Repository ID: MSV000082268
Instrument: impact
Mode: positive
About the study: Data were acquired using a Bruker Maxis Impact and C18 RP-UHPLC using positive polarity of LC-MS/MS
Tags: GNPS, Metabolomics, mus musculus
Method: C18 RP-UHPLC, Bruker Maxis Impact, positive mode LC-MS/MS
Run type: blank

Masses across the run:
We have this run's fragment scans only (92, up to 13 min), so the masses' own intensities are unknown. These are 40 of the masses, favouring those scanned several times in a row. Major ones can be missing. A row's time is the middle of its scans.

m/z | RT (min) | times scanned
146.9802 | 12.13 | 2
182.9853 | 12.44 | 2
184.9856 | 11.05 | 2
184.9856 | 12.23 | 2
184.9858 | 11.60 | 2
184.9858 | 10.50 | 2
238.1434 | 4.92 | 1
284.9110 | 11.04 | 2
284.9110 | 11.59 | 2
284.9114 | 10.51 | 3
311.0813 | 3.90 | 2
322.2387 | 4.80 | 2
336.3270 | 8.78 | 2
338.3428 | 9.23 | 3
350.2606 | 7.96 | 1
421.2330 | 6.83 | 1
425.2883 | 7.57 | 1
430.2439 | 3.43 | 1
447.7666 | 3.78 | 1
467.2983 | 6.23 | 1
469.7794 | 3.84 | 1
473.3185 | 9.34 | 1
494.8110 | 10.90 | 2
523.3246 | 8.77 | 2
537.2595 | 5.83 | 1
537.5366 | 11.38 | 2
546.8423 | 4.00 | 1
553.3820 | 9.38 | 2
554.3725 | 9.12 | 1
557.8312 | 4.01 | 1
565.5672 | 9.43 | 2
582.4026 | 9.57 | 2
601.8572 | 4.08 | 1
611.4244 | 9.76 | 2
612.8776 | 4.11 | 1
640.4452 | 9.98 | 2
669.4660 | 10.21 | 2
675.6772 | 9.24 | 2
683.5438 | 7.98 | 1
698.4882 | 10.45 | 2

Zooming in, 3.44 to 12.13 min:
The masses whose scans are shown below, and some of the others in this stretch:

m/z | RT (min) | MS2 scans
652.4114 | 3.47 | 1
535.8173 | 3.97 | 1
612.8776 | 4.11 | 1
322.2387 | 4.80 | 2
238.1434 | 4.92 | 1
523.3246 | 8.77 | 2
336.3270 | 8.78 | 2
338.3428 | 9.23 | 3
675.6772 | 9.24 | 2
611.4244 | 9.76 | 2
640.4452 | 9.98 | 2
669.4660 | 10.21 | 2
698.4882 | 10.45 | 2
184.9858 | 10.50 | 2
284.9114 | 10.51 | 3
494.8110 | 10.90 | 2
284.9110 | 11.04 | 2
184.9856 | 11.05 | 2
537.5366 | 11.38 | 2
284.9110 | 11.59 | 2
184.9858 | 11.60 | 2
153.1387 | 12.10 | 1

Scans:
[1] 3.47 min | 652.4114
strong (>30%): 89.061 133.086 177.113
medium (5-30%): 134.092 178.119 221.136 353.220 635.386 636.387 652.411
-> [M+NH4]+ of C28H58O15, probably HO-PEG14-OH, OCCOCCOCCOCCOCCOCCOCCOCCOCCOCCOCCOCCOCCOCCO. Confidence 0.86. Likely class: Organooxygen compounds.
Chance of each structure for C28H58O15 [M+NH4]+:
HO-PEG14-OH, OCCOCCOCCOCCOCCOCCOCCOCCOCCOCCOCCOCCOCCOCCO: 0.86
other: 0.14
Annotated peaks:
133.086 C6H13O3+
177.113 C8H17O4+
221.136 C10H21O5+
635.386 C28H59O15+ loss of NH3
652.411 precursor

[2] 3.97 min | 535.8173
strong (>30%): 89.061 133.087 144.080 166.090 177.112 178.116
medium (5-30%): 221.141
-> Low-mass fragments fit 144.080 C10H10N+, 89.061 C4H9O2+. Commonly read as 89.061 (polyethylene glycol unit), though other structures fit.

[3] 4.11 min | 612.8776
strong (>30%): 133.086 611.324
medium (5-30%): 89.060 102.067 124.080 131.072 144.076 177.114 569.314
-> Low-mass fragments fit 144.076 C5H10N3O2+, 89.060 C4H9O2+. Commonly read as 89.060 (polyethylene glycol unit), though other structures fit.

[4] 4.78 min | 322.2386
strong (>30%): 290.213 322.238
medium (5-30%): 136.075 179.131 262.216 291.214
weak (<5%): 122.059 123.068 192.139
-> [M+H]+ of C19H31NO3; a weak lead is methyl 12-(5-hydroxy-6-methyl-2-pyridinyl)dodecanoate, COC(=O)CCCCCCCCCCCc1ccc(O)c(C)n1 or something close to it. Confidence 0.51.
Chance of each structure for C19H31NO3 [M+H]+:
methyl 12-(5-hydroxy-6-methyl-2-pyridinyl)dodecanoate, COC(=O)CCCCCCCCCCCc1ccc(O)c(C)n1: 0.27
other: 0.73
Annotated peaks:
122.059 C7H8NO+
136.075 C8H10NO+
179.131 C11H17NO+•
192.139 C12H18NO+
262.216 C17H28NO+ loss of C2H4O2
290.213 C18H28NO2+ loss of CH4O
322.238 precursor

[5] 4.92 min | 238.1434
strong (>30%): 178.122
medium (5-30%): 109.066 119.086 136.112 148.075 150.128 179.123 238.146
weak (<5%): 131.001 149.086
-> C13H20NO3+; most likely C13H19NO3 as [M+H]+. No structure assigned. Confidence 0.85.
Annotated peaks:
109.066 C7H9O+
119.086 C9H11+
136.112 C9H14N+
148.075 C9H10NO+ loss of C4H10O2
150.128 C10H16N+ loss of C3H4O3
178.122 C11H16NO+ loss of C2H4O2
238.146 precursor

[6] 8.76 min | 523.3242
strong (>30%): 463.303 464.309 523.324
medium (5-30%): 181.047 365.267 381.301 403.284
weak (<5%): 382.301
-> [M+Na]+ of C27H48O8; a weak lead is 2,3-diacetyloxypropyl 12-acetyloxyoctadecanoate, CCCCCCC(CCCCCCCCCCC(=O)OCC(COC(C)=O)OC(C)=O)OC(C)=O or something close to it. Confidence 0.52.
Chance of each structure for C27H48O8 [M+Na]+:
2,3-diacetyloxypropyl 12-acetyloxyoctadecanoate, CCCCCCC(CCCCCCCCCCC(=O)OCC(COC(C)=O)OC(C)=O)OC(C)=O: 0.37
1,3-diacetyloxypropan-2-yl 12-acetyloxyoctadecanoate, CCCCCCC(CCCCCCCCCCC(=O)OC(COC(C)=O)COC(C)=O)OC(C)=O: 0.07
CCCCCCCC(CCCCCCCCCC(=O)OCC(COC(C)=O)OC(C)=O)OC(C)=O: 0.06
2,3-diacetyloxypropyl 3-acetyloxyoctadecanoate, CCCCCCCCCCCCCCCC(CC(=O)OCC(COC(C)=O)OC(C)=O)OC(C)=O: 0.03
other: 0.47
Annotated peaks:
181.047 C7H10NaO4+
381.301 C23H41O4+
463.303 C25H44NaO6+ loss of C2H4O2
523.324 precursor

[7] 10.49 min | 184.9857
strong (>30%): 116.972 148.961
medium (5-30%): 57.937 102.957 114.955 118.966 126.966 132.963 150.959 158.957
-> Reads as inorganic or metal-containing ion. Confidence 0.80.

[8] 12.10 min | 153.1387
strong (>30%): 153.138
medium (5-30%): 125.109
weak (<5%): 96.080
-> The ion is C9H17N2+. This scan alone may not settle the call.

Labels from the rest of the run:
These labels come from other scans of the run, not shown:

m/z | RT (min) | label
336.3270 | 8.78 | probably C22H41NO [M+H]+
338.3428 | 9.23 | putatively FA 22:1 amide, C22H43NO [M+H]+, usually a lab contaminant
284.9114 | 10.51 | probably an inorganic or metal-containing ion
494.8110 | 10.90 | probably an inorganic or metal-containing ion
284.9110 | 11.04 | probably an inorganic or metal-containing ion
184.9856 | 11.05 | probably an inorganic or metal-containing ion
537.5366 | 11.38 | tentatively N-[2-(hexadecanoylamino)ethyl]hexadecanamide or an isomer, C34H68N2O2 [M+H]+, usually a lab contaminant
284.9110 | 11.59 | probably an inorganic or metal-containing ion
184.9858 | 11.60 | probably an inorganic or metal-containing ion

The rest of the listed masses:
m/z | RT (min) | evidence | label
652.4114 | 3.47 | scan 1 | likely HO-PEG14-OH, C28H58O15 [M+NH4]+, usually a lab contaminant
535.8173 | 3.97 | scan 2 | unlabelled
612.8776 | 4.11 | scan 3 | unlabelled
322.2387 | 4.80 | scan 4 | tentatively methyl 12-(5-hydroxy-6-methyl-2-pyridinyl)dodecanoate or an isomer, C19H31NO3 [M+H]+
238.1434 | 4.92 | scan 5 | probably C13H19NO3 [M+H]+
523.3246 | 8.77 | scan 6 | tentatively 2,3-diacetyloxypropyl 12-acetyloxyoctadecanoate or an isomer, C27H48O8 [M+Na]+
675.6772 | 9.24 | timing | probably [2M+H]+ of the molecule that gives 338.3428 (putatively FA 22:1 amide), usually a lab contaminant
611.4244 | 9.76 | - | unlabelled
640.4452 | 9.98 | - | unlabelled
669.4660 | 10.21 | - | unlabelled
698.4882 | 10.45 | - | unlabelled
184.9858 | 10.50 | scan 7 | probably an inorganic or metal-containing ion
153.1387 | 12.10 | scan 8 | probably C9H17N2+

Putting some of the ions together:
- At 9.23 min, 2 masses probably come from one molecule, putatively FA 22:1 amide (C22H43NO), usually a lab contaminant: 338.3428 [M+H]+ and 675.6772 [2M+H]+.